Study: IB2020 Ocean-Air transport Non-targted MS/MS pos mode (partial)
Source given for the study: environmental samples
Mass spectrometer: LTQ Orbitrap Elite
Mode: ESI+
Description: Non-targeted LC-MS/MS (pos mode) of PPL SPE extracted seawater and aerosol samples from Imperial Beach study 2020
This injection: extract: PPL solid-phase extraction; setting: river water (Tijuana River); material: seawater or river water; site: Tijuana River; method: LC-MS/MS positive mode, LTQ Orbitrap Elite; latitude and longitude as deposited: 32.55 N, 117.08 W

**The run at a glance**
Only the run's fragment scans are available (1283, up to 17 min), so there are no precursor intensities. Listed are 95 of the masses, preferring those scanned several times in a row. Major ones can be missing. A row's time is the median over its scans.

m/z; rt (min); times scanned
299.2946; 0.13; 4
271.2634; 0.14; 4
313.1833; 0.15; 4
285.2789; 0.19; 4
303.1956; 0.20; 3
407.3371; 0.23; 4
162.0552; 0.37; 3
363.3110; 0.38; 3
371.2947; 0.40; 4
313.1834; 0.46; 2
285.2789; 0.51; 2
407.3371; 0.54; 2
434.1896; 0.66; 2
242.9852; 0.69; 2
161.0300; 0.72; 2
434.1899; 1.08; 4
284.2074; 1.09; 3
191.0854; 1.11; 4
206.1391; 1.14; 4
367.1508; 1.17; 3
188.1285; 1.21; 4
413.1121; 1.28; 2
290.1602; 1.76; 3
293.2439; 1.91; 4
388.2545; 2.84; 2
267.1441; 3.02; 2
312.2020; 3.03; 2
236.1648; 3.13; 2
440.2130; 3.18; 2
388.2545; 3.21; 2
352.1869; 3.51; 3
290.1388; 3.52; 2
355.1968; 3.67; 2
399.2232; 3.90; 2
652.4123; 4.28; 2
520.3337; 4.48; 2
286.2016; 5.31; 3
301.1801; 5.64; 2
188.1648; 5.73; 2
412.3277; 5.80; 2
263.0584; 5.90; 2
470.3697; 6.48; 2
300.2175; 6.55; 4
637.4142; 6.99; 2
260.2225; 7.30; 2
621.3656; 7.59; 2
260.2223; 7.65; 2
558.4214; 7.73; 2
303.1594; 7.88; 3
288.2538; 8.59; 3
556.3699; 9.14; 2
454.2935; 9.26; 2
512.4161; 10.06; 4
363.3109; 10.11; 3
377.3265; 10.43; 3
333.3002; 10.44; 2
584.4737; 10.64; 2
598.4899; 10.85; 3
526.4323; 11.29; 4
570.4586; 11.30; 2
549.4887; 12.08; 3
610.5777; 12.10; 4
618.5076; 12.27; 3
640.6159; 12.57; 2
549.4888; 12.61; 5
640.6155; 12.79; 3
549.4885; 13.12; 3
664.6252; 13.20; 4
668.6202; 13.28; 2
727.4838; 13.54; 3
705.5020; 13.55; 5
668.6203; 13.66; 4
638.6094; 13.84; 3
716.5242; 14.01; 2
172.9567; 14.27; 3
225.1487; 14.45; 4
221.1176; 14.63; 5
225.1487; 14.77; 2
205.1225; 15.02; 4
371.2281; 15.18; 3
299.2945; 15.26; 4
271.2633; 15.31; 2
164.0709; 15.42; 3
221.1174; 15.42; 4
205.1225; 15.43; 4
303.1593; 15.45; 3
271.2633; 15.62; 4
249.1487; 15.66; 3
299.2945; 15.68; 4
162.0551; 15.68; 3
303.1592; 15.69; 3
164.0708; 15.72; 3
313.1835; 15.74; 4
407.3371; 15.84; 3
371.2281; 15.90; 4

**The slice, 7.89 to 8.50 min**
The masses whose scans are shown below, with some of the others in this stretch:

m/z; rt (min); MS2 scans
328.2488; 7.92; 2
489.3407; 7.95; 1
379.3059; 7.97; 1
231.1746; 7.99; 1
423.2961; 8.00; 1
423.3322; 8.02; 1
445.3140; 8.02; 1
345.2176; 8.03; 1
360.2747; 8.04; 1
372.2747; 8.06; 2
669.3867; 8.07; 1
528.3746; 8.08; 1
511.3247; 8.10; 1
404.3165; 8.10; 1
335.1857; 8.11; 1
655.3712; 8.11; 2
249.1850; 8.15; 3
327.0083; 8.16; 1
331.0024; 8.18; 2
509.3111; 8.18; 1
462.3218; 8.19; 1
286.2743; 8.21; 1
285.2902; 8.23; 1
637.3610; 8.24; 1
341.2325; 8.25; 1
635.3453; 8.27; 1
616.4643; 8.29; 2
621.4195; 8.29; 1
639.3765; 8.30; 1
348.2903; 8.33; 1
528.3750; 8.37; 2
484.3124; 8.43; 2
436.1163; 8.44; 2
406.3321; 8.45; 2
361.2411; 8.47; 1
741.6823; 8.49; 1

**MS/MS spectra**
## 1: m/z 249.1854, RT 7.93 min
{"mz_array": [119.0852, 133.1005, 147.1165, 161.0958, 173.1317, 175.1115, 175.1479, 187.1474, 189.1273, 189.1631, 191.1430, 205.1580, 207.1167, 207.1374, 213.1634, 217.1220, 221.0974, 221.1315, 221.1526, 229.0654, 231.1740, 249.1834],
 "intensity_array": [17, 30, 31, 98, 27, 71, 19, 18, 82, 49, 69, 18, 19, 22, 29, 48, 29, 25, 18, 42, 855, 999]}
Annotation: Ion C16H25O2+, likely [M+H]+ of C16H24O2; structure open.
Possible structures for C16H24O2 [M+H]+ (probability):
CC1=C2CC3CC(CO)C(C)C2(CC1=O)C3(C)C, p=0.13
CCCC1CCC2=C(CCC3(C)C2=CCC3O)O1, p=0.08
CC1(C)CCCC2(C)C1=CC(=O)C1(C)OCCC21, p=0.04
not listed, p=0.75
Assigned peaks:
161.0958 = C11H13O+ (loss of C5H12O)
175.1115 = C12H15O+ (loss of C4H10O)
189.1273 = C13H17O+ (loss of C3H8O)
189.1631 = C14H21+ (loss of C2H4O2)
191.1430 = C13H19O+ (loss of C3H6O)
231.1740 = C16H23O+ (loss of H2O)
249.1834 = precursor

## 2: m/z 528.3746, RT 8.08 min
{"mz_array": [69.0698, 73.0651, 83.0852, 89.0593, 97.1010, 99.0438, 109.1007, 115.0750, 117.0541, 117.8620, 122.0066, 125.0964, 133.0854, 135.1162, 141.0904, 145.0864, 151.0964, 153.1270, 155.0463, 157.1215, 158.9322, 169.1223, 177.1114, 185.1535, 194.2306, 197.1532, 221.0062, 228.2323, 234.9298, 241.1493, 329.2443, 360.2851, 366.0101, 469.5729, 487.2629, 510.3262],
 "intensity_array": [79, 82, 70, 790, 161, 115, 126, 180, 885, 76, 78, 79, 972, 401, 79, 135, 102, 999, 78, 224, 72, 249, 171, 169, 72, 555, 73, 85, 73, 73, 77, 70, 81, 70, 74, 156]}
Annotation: Candidate ion formulas, none certain: C25H54NO10+ 0.56. Top candidate: [M+NH4]+ of C25H50O10. If C25H54NO10+: fragments: 197.1532 C12H21O2+, 185.1535 C11H21O2+, 177.1114 C8H17O4+, 169.1223 C10H17O2+, 157.1215 C9H17O2+, 153.1270 C10H17O+, 151.0964 C6H15O4+, 141.0904 C8H13O2+, 135.1162 C10H15+, 133.0854 C6H13O3+, 125.0964 C8H13O+, 117.0541 C5H9O3+, 115.0750 C6H11O2+, 109.1007 C8H13+, 99.0438 C5H7O2+, 97.1010 C7H13+, 89.0593 C4H9O2+, 83.0852 C6H11+, 73.0651 C4H9O+, 69.0698 C5H9+.

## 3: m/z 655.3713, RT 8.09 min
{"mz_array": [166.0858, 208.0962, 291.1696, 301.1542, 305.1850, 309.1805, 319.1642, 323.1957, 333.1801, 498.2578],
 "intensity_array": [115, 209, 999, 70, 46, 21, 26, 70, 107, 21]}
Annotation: Tentative composition C35H51N4O8+.
Assigned peaks:
166.0858 = C9H12NO2+
208.0962 = C11H14NO3+
291.1696 = C16H23N2O3+
301.1542 = C17H21N2O3+
305.1850 = C17H25N2O3+
323.1957 = C17H27N2O4+
333.1801 = C18H25N2O4+

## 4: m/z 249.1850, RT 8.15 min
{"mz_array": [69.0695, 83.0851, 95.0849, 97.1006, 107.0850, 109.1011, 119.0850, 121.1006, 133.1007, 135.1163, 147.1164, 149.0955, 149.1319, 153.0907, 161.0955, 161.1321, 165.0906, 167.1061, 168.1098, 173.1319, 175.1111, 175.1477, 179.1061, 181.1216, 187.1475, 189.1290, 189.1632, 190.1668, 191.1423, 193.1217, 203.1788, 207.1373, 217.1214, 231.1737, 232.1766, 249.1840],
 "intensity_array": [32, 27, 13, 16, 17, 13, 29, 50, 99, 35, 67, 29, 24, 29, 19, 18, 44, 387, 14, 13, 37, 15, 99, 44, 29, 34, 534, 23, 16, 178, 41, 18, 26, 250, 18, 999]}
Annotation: Ion C16H25O2+, likely [M+H]+ of C16H24O2; structure open.
Assigned peaks:
69.0695 = C5H9+ (loss of C11H16O2)
83.0851 = C6H11+ (loss of C10H14O2)
119.0850 = C9H11+ (loss of C7H14O2)
121.1006 = C9H13+ (loss of C7H12O2)
133.1007 = C10H13+ (loss of C6H12O2)
135.1163 = C10H15+ (loss of C6H10O2)
147.1164 = C11H15+ (loss of C5H10O2)
149.0955 = C10H13O+ (loss of C6H12O)
149.1319 = C11H17+ (loss of C5H8O2)
153.0907 = C9H13O2+ (loss of C7H12)
165.0906 = C10H13O2+ (loss of C6H12)
167.1061 = C10H15O2+ (loss of C6H10)
175.1111 = C12H15O+ (loss of C4H10O)
179.1061 = C11H15O2+ (loss of C5H10)
181.1216 = C11H17O2+ (loss of C5H8)
187.1475 = C14H19+ (loss of C2H6O2)
189.1632 = C14H21+ (loss of C2H4O2)
193.1217 = C12H17O2+ (loss of C4H8)
203.1788 = C15H23+ (loss of CH2O2)
231.1737 = C16H23O+ (loss of H2O)
249.1840 = precursor

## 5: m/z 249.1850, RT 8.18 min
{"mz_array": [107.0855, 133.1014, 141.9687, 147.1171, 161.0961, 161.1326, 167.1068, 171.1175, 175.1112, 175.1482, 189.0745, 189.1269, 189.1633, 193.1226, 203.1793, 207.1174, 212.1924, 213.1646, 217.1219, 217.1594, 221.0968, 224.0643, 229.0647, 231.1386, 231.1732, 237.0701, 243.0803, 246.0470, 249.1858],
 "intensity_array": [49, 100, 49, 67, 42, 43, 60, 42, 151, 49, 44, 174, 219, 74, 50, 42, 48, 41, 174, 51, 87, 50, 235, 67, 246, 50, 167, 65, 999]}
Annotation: Tentative composition C16H25O2+.

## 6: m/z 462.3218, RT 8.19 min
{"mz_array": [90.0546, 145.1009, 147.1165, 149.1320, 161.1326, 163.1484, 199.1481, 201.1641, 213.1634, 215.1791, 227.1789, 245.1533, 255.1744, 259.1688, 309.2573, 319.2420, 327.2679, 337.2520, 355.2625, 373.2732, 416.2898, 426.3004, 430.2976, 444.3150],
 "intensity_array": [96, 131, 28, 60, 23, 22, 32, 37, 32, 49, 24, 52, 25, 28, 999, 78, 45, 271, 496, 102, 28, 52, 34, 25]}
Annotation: Ion formula C27H44NO5+; adduct and structure open. Likely class: Steroids and steroid derivatives.
Assigned peaks:
90.0546 = C3H8NO2+
145.1009 = C11H13+
149.1320 = C11H17+
215.1791 = C16H23+
245.1533 = C16H21O2+
309.2573 = C23H33+ (loss of C4H11NO5)
327.2679 = C23H35O+ (loss of C4H9NO4)
337.2520 = C24H33O+
355.2625 = C24H35O2+ (loss of C3H9NO3)
373.2732 = C24H37O3+ (loss of C3H7NO2)

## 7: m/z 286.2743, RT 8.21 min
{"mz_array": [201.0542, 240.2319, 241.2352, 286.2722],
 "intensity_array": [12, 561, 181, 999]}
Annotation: Ion formula C17H36NO2+; adduct and structure open.
Possible structures for C17H35NO2 [M+H]+ (probability):
CCCCCCCCCCCNCCCCCC(=O)O, p=0.05
4-methyl-2-(undecylamino)pentanoic acid, CCCCCCCCCCCNC(CC(C)C)C(=O)O, p=0.04
CCCCCCCCCCCCCNCCCC(=O)O, p=0.03
not listed, p=0.88
Assigned peaks:
240.2319 = C15H30NO+ (loss of C2H6O)
286.2722 = precursor

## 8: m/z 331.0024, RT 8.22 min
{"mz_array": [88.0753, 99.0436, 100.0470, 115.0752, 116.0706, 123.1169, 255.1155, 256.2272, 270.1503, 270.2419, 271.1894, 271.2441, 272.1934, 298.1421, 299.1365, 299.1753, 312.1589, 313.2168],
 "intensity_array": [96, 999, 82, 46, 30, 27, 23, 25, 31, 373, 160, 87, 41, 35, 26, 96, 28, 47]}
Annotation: Fragments with one fitting formula: 99.0436 C5H7O2+, 88.0753 C4H10NO+.

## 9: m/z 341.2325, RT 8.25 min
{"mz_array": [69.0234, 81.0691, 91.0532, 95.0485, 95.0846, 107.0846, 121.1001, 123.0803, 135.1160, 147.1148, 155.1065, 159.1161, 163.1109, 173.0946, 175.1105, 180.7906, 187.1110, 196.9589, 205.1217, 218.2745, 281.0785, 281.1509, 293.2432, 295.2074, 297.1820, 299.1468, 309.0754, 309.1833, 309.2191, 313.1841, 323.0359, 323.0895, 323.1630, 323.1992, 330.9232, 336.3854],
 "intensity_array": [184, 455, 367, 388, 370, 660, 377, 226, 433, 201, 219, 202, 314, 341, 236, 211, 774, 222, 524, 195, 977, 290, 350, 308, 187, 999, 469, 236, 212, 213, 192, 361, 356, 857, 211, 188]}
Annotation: Tentative composition C19H33O5+.

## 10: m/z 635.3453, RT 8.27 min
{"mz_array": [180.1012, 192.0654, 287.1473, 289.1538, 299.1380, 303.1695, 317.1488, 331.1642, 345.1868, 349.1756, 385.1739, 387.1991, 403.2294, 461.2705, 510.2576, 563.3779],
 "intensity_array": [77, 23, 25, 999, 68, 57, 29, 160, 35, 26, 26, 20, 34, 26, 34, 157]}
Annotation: Ion C35H47N4O7+, likely [M+H]+ of C35H46N4O7; structure open. Likely class: Tetrapyrroles and derivatives.
Assigned peaks:
180.1012 = C10H14NO2+
289.1538 = C16H21N2O3+
299.1380 = C17H19N2O3+
303.1695 = C17H23N2O3+
331.1642 = C18H23N2O4+

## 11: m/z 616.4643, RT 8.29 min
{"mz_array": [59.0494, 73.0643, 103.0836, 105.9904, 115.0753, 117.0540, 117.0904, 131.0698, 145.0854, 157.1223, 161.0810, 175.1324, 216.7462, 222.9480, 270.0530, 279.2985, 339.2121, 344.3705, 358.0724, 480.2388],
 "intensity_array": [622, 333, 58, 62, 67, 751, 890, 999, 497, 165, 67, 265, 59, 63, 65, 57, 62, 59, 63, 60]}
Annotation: Tentatively PPG (10), CC(O)COC(C)COC(C)COC(C)COC(C)COC(C)COC(C)COC(C)COC(C)COC(C)CO (C30H62O11, [M+NH4]+). Likely class: Organooxygen compounds.
Possible structures for C30H62O11 [M+NH4]+ (probability):
PPG (10), CC(O)COC(C)COC(C)COC(C)COC(C)COC(C)COC(C)COC(C)COC(C)COC(C)CO, p=0.52
not listed, p=0.48
Assigned peaks:
59.0494 = C3H7O+
73.0643 = C4H9O+
115.0753 = C6H11O2+
117.0540 = C5H9O3+
117.0904 = C6H13O2+
131.0698 = C6H11O3+
145.0854 = C7H13O3+
157.1223 = C9H17O2+
161.0810 = C7H13O4+
175.1324 = C9H19O3+

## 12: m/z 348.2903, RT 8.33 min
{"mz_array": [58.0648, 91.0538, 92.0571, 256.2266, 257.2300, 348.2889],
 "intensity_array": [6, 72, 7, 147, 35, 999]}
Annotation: Ion C22H38NO2+, likely [M]+ of C22H38NO2; structure open. Likely class: Benzene and substituted derivatives.
Possible structures for C22H38NO2 [M]+ (probability):
C[N+](C)(CCCCCCCCCCCCC(=O)O)Cc1ccccc1 (in silico), p=0.16
Benzyl-(1-methoxycarbonyl-undecyl)-dimethyl-ammonium, CCCCCCCCCCC(C(=O)OC)[N+](C)(C)Cc1ccccc1, p=0.07
not listed, p=0.77
Assigned peaks:
91.0538 = C7H7+
256.2266 = C15H30NO2+ (loss of C7H8)
348.2889 = precursor

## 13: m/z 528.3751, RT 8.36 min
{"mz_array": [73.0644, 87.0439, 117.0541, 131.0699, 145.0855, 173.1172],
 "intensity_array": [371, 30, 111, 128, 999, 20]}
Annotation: Ion C25H54NO10+, likely [M+NH4]+ of C25H50O10; structure open.
Assigned peaks:
73.0644 = C4H9O+
117.0541 = C5H9O3+
131.0699 = C6H11O3+
145.0855 = C7H13O3+

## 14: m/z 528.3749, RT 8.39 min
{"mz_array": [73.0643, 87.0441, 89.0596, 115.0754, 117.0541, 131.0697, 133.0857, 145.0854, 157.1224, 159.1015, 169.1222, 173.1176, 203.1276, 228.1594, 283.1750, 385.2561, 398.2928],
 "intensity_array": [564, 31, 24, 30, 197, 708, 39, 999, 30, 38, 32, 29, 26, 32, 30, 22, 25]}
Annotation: Ion C25H54NO10+, likely [M+NH4]+ of C25H50O10; structure open. A better scan would help confirm this.
Assigned peaks:
73.0643 = C4H9O+
117.0541 = C5H9O3+
131.0697 = C6H11O3+
145.0854 = C7H13O3+

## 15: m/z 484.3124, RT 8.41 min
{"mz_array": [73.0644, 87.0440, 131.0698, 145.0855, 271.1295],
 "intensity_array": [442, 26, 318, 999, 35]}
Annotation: Ion C22H46NO10+, likely [M+NH4]+ of C22H42O10; structure open.
Assigned peaks:
73.0644 = C4H9O+
131.0698 = C6H11O3+
145.0855 = C7H13O3+

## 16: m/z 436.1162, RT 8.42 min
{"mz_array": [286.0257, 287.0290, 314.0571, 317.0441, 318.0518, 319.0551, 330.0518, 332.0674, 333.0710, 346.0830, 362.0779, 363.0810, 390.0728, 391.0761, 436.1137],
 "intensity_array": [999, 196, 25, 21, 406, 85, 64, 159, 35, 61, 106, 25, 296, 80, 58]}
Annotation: Ion C21H23ClNO7+, likely [M+H]+ of C21H22ClNO7; structure open. Likely class: Benzene and substituted derivatives.
Possible structures for C21H22ClNO7 [M+H]+ (probability):
CCOC(=O)c1c(COCC(=O)OC)nc(C)c(C(=O)OC)c1-c1ccccc1Cl (in silico), p=0.19
CCOC(=O)c1c(C)nc(COCC(=O)O)c(C(=O)OCC)c1-c1ccccc1Cl (in silico), p=0.03
not listed, p=0.78
Assigned peaks:
286.0257 = C15H9ClNO3+ (loss of C6H14O4)
318.0518 = C16H13ClNO4+ (loss of C5H10O3)
330.0518 = C17H13ClNO4+ (loss of C4H10O3)
332.0674 = C17H15ClNO4+ (loss of C4H8O3)
346.0830 = C18H17ClNO4+ (loss of C3H6O3)
362.0779 = C18H17ClNO5+ (loss of C3H6O2)
390.0728 = C19H17ClNO6+ (loss of C2H6O)
436.1137 = precursor

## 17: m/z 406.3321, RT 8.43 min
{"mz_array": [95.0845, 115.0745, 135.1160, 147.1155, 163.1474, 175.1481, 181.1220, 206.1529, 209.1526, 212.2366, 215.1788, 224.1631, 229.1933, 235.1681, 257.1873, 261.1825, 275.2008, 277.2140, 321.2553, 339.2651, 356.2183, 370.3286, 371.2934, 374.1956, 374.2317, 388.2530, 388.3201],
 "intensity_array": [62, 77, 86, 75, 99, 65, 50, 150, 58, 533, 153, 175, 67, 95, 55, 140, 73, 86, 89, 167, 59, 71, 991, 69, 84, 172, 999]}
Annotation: Ion C25H44NO3+, likely [M+H]+ of C25H43NO3; structure open. Likely class: Steroids and steroid derivatives.
Possible structures for C25H43NO3 [M+H]+ (probability):
COC(=O)CCC(C)C1CCC2C3C(O)CC4CC(N)CCC4(C)C3CCC12C, p=0.08
COC(=O)CCC(C)C1CCC2C3CCC4CC(N)CCC4(C)C3CC(O)C12C (in silico), p=0.08
CNC1CCC2(C)C(C1)CC(O)C1C2CCC2(C)C(C(C)CCC(=O)O)CCC12, p=0.03
not listed, p=0.81
Assigned peaks:
95.0845 = C7H11+
115.0745 = C6H11O2+
135.1160 = C10H15+
147.1155 = C11H15+
163.1474 = C12H19+
175.1481 = C13H19+
181.1220 = C11H17O2+
206.1529 = C13H20NO+
209.1526 = C13H21O2+ (loss of C12H23NO)
212.2366 = C14H30N+ (loss of C11H14O3)
215.1788 = C16H23+ (loss of C9H21NO3)
224.1631 = C13H22NO2+ (loss of C12H22O)
229.1933 = C17H25+ (loss of C8H19NO3)
235.1681 = C15H23O2+ (loss of C10H21NO)
321.2553 = C24H33+
371.2934 = C25H39O2+ (loss of H2O + NH3)
388.3201 = C25H42NO2+ (loss of H2O)

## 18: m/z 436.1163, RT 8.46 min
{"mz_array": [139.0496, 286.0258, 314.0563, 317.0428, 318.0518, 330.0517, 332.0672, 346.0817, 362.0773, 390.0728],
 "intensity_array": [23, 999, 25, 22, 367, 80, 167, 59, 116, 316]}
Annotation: Ion C21H23ClNO7+, likely [M+H]+ of C21H22ClNO7; structure open. Likely class: Benzene and substituted derivatives.
Possible structures for C21H22ClNO7 [M+H]+ (probability):
CCOC(=O)c1c(COCC(=O)OC)nc(C)c(C(=O)OC)c1-c1ccccc1Cl (in silico), p=0.19
CCOC(=O)c1c(C)nc(COCC(=O)O)c(C(=O)OCC)c1-c1ccccc1Cl (in silico), p=0.03
not listed, p=0.78
Assigned peaks:
286.0258 = C15H9ClNO3+ (loss of C6H14O4)
318.0518 = C16H13ClNO4+ (loss of C5H10O3)
330.0517 = C17H13ClNO4+ (loss of C4H10O3)
332.0672 = C17H15ClNO4+ (loss of C4H8O3)
346.0817 = C18H17ClNO4+ (loss of C3H6O3)
362.0773 = C18H17ClNO5+ (loss of C3H6O2)
390.0728 = C19H17ClNO6+ (loss of C2H6O)

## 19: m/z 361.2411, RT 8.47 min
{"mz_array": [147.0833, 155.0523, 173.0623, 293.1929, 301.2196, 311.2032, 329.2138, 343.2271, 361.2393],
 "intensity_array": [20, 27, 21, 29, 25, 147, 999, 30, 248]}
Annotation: Formula C19H36O4S ([M+H]+), rings plus double bonds: 2. No structure assigned.
Assigned peaks:
311.2032 = C18H31O2S+
329.2138 = C18H33O3S+ (loss of CH4O)
361.2393 = precursor

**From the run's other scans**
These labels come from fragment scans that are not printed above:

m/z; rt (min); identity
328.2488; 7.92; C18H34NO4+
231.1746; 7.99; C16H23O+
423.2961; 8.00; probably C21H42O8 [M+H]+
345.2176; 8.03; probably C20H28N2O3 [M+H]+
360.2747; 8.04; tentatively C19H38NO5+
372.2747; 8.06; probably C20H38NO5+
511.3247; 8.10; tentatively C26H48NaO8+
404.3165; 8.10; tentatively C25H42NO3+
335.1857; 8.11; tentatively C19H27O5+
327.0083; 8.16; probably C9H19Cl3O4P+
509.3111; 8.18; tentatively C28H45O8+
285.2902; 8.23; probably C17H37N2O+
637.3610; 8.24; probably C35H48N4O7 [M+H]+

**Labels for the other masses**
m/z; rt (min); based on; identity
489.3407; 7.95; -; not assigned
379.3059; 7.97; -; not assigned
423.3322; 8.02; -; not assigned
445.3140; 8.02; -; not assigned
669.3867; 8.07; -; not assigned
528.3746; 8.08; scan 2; not assigned
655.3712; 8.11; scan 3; tentatively C35H51N4O8+
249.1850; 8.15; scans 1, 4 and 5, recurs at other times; probably C16H24O2 [M+H]+ (perhaps background, or a peak's tail)
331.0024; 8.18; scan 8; not assigned
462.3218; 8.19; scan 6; C27H44NO5+
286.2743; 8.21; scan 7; C17H36NO2+
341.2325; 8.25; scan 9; tentatively C19H33O5+
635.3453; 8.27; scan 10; probably C35H46N4O7 [M+H]+
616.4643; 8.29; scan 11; tentatively PPG (10), C30H62O11 [M+NH4]+, usually a lab contaminant
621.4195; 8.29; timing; probably [M+Na]+ of the molecule that gives 616.4643 (tentatively PPG (10)), usually a lab contaminant
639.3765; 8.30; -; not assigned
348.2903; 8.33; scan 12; probably C22H38NO2 [M]+
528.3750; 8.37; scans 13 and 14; probably C25H50O10 [M+NH4]+
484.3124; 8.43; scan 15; probably C22H42O10 [M+NH4]+
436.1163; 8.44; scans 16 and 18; probably C21H22ClNO7 [M+H]+
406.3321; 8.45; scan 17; probably C25H43NO3 [M+H]+
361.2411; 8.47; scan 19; probably C19H36O4S [M+H]+
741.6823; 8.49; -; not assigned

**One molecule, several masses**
- At 8.29 min, 2 masses probably come from one molecule, tentatively PPG (10) (C30H62O11), usually a lab contaminant: 616.4643 [M+NH4]+ and 621.4195 [M+Na]+.